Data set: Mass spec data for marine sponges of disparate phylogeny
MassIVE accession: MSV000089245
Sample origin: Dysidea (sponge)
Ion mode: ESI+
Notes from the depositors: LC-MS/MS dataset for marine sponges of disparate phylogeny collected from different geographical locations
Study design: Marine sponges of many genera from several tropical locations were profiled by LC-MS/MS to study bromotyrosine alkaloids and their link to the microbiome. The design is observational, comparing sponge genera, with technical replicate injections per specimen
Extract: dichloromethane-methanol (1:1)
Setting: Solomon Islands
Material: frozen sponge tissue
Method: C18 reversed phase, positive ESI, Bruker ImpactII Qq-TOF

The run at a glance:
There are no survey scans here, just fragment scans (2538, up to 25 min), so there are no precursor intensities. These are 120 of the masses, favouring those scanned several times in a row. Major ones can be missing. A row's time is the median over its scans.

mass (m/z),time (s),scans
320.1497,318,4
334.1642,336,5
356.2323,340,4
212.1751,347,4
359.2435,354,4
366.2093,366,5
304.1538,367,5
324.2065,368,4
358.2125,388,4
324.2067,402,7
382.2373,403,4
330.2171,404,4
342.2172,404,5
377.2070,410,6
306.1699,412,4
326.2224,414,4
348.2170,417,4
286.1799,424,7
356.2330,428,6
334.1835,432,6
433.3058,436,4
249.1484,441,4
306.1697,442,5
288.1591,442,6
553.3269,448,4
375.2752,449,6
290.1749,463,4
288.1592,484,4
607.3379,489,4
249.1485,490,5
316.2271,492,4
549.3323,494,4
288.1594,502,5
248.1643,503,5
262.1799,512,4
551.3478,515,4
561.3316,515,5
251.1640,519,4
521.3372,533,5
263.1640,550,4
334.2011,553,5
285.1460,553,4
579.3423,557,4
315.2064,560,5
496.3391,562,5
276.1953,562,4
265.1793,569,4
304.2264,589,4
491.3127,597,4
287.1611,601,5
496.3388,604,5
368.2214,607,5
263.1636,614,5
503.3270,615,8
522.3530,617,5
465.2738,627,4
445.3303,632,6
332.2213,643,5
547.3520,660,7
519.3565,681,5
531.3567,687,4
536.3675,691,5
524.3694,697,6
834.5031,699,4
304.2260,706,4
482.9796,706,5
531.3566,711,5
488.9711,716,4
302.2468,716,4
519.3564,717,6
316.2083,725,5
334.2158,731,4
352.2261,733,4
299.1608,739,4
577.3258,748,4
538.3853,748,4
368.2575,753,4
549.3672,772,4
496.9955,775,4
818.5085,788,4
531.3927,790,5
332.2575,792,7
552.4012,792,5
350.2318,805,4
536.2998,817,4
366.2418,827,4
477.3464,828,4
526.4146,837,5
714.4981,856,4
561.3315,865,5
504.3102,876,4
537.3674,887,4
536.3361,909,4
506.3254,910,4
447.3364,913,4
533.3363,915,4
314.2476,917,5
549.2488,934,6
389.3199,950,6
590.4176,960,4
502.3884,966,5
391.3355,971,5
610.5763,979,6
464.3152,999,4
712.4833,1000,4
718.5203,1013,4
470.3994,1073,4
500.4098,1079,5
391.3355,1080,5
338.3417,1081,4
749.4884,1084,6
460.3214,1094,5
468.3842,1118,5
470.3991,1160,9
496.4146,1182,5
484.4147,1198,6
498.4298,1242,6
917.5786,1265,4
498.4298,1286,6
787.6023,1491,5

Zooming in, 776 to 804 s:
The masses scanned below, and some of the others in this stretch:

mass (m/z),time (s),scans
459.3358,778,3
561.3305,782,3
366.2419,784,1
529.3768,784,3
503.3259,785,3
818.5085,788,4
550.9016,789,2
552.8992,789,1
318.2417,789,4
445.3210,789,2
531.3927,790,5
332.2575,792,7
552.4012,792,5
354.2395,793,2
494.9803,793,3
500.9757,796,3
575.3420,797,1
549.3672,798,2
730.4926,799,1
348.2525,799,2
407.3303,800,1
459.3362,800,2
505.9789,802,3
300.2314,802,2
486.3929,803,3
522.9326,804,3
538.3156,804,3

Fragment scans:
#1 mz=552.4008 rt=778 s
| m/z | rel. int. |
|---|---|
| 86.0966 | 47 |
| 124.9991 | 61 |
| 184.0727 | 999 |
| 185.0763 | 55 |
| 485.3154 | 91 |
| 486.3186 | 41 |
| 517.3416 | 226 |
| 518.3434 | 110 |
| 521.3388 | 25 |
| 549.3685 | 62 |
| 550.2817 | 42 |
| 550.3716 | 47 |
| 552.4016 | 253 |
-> C28H59NO7P+; most likely C28H58NO7P as [M+H]+. No structure assigned. Confidence 0.98. Class: Glycerophospholipids.

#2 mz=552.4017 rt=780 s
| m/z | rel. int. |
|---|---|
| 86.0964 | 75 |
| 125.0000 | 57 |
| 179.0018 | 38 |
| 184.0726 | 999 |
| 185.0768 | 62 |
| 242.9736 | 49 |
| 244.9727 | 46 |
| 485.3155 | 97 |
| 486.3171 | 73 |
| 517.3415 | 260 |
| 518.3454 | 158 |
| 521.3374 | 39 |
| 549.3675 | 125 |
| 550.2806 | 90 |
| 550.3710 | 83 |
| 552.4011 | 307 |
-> C28H59NO7P+; most likely C28H58NO7P as [M+H]+. No structure assigned. Confidence 0.98.

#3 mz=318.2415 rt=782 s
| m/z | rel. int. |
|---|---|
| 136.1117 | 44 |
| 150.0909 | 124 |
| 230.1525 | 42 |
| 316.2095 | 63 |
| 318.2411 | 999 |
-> Assigned ions: 150.0909 C9H12NO+, 136.1117 C9H14N+. Tentatively CCCCCOC1(c2ccccc2)CN(C)C2CCCCC2O1 (C20H31NO2, [M+H]+). Confidence 0.53.
Ranked candidates for C20H31NO2 [M+H]+:
- CCCCCOC1(c2ccccc2)CN(C)C2CCCCC2O1, p=0.53
- something else, p=0.47

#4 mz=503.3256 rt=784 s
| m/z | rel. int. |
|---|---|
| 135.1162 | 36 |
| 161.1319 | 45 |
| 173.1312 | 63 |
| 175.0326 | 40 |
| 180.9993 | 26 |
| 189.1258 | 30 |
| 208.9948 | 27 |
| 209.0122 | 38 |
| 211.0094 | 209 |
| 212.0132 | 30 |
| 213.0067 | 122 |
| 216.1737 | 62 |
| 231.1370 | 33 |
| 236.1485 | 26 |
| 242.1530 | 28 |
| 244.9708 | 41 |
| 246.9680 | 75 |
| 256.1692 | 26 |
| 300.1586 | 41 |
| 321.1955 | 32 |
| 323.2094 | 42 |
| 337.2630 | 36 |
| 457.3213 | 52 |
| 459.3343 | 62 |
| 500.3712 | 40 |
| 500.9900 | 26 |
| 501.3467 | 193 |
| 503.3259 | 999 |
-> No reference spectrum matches. No confident formula. Losses from the precursor: CO2 to 459.3343, CH2O2 to 457.3213. Low-mass fragments fit 161.1319 C12H17+.

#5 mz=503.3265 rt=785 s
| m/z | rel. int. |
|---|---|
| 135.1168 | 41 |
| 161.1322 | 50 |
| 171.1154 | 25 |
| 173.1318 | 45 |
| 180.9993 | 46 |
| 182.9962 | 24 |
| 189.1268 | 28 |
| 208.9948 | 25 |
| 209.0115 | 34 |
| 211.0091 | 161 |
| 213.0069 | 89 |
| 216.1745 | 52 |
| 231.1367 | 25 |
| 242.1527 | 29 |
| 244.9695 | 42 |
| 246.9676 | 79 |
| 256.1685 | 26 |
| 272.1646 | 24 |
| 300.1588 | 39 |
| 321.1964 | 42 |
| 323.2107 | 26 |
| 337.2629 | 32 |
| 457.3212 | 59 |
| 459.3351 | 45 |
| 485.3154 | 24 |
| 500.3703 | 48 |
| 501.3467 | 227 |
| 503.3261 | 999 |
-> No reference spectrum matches. No confident formula. Losses from the precursor: H2O to 485.3154, CO2 to 459.3351, CH2O2 to 457.3212. Low-mass fragments fit 173.1318 C13H17+, 161.1322 C12H17+.

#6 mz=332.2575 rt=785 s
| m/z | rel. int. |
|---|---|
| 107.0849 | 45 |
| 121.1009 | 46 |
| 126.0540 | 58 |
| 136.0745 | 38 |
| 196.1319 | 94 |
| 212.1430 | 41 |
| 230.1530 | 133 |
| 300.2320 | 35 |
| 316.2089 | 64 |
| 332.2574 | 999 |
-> Assigned ions: 300.2320 C20H30NO+, 230.1530 C15H20NO+, 196.1319 C11H18NO2+, 136.0745 C8H10NO+, 126.0540 C6H8NO2+, 107.0849 C8H11+. Composition C21H34NO2+; not identified further. Confidence 0.97.
Ranked candidates for C21H33NO2 [M+H]+:
- CC12CCC(C(=O)NC3CC4CCC3(C)C4(C)C)(CC1=O)C2(C)C, p=0.12
- something else, p=0.88

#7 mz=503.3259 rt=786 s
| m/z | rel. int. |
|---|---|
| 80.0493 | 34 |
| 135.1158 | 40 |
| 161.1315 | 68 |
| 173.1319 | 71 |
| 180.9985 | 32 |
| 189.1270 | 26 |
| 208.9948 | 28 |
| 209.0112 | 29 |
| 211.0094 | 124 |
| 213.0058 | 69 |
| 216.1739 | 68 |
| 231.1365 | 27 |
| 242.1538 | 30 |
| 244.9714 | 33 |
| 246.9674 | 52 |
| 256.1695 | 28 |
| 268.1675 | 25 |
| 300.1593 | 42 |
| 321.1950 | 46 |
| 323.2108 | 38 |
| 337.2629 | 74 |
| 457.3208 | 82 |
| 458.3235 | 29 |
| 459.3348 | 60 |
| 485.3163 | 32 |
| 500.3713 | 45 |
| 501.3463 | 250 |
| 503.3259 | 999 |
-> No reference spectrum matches. No confident formula. Losses from the precursor: H2O to 485.3163, CO2 to 459.3348, CH2O2 to 457.3208. Low-mass fragments fit 173.1319 C13H17+, 161.1315 C12H17+, 80.0493 C5H6N+.

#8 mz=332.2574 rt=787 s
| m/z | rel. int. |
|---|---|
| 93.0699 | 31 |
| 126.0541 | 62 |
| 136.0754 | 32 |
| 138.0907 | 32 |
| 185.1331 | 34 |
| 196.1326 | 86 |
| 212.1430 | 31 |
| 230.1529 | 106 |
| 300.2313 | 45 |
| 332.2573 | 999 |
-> Assigned ions: 300.2313 C20H30NO+, 230.1529 C15H20NO+, 196.1326 C11H18NO2+, 126.0541 C6H8NO2+. C21H34NO2+; most likely C21H33NO2 as [M+H]+. No structure assigned. Confidence 0.92.

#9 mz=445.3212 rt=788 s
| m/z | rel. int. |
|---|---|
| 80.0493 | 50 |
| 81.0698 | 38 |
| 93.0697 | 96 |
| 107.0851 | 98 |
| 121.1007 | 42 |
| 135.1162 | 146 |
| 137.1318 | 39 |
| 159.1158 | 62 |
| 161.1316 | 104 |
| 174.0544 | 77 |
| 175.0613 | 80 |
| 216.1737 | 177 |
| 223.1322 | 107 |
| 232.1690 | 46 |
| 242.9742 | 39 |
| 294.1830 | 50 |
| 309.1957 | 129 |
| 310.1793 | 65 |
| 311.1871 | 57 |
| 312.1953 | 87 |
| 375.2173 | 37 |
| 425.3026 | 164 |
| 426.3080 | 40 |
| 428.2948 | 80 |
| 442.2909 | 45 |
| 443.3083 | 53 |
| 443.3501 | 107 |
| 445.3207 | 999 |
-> C30H41N2O+; most likely C30H40N2O as [M+H]+. No structure assigned. This scan alone may not settle the call. Confidence 0.73.

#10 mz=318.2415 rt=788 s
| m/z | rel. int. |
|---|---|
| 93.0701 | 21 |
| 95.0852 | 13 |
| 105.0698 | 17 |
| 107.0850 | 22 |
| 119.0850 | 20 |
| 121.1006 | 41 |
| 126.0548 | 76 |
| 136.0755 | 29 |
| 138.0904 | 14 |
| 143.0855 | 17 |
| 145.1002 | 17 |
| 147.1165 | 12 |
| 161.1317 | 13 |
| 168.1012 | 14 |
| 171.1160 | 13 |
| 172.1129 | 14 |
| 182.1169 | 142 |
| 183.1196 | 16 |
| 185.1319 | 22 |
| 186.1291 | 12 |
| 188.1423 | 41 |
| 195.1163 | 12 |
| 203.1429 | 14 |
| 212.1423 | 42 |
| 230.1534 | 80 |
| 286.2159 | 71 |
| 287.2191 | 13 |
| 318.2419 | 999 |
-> Assigned ions: 286.2159 C19H28NO+, 230.1534 C15H20NO+, 182.1169 C10H16NO2+, 126.0548 C6H8NO2+. C20H32NO2+; most likely C20H31NO2 as [M+H]+. No structure assigned. Confidence 0.94.

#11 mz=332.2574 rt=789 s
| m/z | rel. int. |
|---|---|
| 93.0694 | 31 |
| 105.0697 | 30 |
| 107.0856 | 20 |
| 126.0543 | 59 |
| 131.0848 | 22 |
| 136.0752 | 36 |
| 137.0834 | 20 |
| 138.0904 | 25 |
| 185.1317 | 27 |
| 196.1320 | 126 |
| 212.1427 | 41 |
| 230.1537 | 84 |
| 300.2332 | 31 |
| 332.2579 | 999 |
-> Assigned ions: 230.1537 C15H20NO+, 196.1320 C11H18NO2+, 136.0752 C8H10NO+, 126.0543 C6H8NO2+. C21H34NO2+; most likely C21H33NO2 as [M+H]+. No structure assigned. Confidence 0.93.

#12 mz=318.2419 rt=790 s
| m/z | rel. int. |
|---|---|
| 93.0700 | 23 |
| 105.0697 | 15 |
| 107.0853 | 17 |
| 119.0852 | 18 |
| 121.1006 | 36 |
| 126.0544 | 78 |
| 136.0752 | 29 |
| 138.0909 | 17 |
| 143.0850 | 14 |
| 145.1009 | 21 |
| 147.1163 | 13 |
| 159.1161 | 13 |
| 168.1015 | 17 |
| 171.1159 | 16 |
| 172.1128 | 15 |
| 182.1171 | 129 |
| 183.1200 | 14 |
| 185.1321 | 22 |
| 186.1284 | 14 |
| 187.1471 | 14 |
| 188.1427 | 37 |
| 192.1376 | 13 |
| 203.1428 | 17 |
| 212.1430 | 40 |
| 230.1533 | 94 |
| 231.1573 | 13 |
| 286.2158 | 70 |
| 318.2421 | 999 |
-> Peaks explained: 286.2158 C19H28NO+, 230.1533 C15H20NO+, 188.1427 C13H18N+, 182.1171 C10H16NO2+, 136.0752 C8H10NO+, 126.0544 C6H8NO2+. C20H32NO2+; most likely C20H31NO2 as [M+H]+. No structure assigned. Confidence 0.94.

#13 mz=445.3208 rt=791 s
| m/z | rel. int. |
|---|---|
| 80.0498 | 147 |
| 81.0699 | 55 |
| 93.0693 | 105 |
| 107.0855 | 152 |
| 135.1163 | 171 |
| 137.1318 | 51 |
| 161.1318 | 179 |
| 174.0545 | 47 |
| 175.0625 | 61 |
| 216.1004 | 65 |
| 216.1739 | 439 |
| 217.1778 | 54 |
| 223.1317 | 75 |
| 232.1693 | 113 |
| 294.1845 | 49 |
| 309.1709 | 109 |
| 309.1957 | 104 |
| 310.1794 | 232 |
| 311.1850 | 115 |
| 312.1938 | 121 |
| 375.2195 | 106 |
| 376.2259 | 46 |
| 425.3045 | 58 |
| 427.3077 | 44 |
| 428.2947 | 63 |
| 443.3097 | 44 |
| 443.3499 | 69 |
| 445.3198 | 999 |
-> Assigned product ions: 216.1739 C15H22N+, 161.1318 C12H17+, 107.0855 C8H11+. C30H41N2O+; most likely C30H40N2O as [M+H]+. No structure assigned. Confidence 0.75.

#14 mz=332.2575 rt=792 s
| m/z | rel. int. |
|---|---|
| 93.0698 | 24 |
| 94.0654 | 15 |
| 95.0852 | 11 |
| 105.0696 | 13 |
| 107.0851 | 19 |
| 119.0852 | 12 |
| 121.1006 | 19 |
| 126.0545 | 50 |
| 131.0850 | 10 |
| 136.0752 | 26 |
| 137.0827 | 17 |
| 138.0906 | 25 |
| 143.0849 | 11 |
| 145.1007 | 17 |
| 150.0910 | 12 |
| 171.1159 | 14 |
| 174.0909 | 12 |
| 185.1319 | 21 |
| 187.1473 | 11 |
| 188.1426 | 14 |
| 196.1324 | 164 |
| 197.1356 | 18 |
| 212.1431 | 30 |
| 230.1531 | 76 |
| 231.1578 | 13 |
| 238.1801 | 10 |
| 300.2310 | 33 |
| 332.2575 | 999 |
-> C21H34NO2+; most likely C21H33NO2 as [M+H]+. No structure assigned. Confidence 0.88.

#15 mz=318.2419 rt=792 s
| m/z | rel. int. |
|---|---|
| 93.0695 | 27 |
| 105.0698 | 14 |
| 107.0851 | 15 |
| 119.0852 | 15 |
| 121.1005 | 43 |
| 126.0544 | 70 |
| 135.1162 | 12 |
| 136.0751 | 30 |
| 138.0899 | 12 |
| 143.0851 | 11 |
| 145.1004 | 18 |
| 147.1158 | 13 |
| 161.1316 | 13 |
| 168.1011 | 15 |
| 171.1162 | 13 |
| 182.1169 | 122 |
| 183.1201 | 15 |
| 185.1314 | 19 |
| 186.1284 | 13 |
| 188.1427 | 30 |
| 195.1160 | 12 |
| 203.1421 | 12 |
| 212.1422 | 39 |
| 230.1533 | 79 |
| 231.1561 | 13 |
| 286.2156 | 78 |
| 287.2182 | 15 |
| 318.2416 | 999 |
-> C20H32NO2+; most likely C20H31NO2 as [M+H]+. No structure assigned. Confidence 0.94.

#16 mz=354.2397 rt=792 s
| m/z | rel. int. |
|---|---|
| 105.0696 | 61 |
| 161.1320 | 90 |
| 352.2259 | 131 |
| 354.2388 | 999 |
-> Comes out with scan 8, and the two masses fit one molecule, C21H33NO2, as [M+H]+ there and [M+Na]+ here. That would make the ion C21H33NNaO2+.

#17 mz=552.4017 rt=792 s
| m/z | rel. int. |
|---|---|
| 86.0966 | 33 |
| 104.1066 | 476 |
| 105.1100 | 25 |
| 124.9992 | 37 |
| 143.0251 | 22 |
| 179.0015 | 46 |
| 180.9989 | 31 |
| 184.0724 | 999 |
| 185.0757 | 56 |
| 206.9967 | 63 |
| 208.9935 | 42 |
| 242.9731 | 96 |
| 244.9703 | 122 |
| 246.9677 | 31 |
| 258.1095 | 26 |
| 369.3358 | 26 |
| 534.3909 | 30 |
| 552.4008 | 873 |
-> LPC 20:0, C28H58NO7P, [M+H]+; lysophosphatidylcholine by its class-specific fragments.

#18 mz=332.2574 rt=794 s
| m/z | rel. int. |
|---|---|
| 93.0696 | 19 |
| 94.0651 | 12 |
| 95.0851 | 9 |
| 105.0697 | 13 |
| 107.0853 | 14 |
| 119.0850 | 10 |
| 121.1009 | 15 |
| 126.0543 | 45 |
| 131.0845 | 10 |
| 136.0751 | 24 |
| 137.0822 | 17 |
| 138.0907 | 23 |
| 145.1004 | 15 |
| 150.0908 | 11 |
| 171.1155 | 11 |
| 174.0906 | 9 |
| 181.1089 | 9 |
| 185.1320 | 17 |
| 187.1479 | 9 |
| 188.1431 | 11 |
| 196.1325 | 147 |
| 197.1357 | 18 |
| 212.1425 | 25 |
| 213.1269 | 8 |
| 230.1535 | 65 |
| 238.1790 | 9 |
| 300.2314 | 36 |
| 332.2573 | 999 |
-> Assigned ions: 230.1535 C15H20NO+, 196.1325 C11H18NO2+, 126.0543 C6H8NO2+. C21H34NO2+; most likely C21H33NO2 as [M+H]+. No structure assigned. Confidence 0.88.

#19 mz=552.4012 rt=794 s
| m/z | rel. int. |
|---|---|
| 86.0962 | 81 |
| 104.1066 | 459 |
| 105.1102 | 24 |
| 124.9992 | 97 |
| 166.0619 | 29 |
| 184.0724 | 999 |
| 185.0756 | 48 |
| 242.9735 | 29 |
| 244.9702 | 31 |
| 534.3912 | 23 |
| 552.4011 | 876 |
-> Assigned ions: 184.0724 C5H15NO4P+, 124.9992 C2H6O4P+, 104.1066 C5H14NO+, 86.0962 C5H12N+. LPC 20:0, C28H58NO7P, [M+H]+; lysophosphatidylcholine by its class-specific fragments. Branching and the place of the chain on the backbone are not determined.

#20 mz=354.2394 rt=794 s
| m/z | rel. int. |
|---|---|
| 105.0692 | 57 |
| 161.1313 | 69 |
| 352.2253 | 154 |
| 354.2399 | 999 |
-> Elutes with scan 8, and together they fit one molecule, C21H33NO2, as [M+H]+ there and [M+Na]+ here. That would make the ion C21H33NNaO2+.

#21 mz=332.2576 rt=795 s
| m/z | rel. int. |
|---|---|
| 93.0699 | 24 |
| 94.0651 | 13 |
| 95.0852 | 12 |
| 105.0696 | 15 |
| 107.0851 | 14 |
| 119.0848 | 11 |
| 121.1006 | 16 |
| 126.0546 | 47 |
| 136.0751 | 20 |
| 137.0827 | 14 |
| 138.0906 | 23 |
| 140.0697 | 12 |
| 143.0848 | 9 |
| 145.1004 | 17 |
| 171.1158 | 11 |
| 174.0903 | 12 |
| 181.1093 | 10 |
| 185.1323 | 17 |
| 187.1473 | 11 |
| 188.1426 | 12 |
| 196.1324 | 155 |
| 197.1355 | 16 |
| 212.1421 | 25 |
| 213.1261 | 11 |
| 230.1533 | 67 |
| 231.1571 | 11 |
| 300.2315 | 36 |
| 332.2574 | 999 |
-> Assigned ions: 230.1533 C15H20NO+, 196.1324 C11H18NO2+, 126.0546 C6H8NO2+. C21H34NO2+; most likely C21H33NO2 as [M+H]+. No structure assigned. Confidence 0.88.

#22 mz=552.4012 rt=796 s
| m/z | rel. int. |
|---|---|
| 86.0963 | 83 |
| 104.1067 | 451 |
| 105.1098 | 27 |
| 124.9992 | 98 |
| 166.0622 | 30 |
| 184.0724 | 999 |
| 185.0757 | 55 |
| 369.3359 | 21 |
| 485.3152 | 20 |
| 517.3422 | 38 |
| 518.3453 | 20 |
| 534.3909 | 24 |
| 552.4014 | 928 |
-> Fragments are those of a lysophosphatidylcholine. Mass fits LPC 20:0, C28H58NO7P, as [M+H]+. Branching and the place of the chain on the backbone are not determined.

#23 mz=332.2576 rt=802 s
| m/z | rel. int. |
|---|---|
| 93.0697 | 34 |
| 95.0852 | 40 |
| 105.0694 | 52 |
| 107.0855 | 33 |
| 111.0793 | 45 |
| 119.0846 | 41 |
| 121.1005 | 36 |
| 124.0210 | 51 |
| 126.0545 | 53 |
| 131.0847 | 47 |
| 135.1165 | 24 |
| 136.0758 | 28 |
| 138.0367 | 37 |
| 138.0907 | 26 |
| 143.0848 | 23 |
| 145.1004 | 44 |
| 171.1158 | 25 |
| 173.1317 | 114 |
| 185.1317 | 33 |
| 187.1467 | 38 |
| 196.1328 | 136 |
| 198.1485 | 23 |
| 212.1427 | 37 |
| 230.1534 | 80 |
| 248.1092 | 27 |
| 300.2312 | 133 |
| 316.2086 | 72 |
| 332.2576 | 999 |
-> Assigned product ions: 300.2312 C20H30NO+, 196.1328 C11H18NO2+. C21H34NO2+; most likely C21H33NO2 as [M+H]+. No structure assigned. Confidence 0.92.

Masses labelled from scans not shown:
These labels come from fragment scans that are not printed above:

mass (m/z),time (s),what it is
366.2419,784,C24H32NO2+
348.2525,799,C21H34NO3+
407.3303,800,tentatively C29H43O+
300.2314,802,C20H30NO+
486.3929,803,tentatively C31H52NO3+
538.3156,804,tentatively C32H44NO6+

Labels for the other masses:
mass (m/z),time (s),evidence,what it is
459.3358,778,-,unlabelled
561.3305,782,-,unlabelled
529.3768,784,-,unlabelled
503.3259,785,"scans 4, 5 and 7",unlabelled
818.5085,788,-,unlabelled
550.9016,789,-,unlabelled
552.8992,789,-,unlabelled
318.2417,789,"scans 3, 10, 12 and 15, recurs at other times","tentatively CCCCCOC1(c2ccccc2)CN(C)C2CCCCC2O1, C20H31NO2 [M+H]+ (perhaps background, or a peak's tail)"
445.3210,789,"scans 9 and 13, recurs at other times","probably C30H40N2O [M+H]+ (perhaps background, or a peak's tail)"
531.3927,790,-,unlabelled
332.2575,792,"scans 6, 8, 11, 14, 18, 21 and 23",probably C21H33NO2 [M+H]+
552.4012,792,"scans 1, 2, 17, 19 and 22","LPC 20:0, C28H58NO7P [M+H]+"
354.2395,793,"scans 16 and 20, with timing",probably [M+Na]+ of the molecule that gives 332.2575 (C21H33NO2)
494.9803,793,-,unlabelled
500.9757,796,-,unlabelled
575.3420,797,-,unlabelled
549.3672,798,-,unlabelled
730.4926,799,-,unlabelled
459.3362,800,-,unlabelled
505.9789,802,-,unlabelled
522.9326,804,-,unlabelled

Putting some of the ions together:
- At 792 s, 2 masses probably come from one molecule, C21H33NO2: 332.2575 [M+H]+ and 354.2395 [M+Na]+.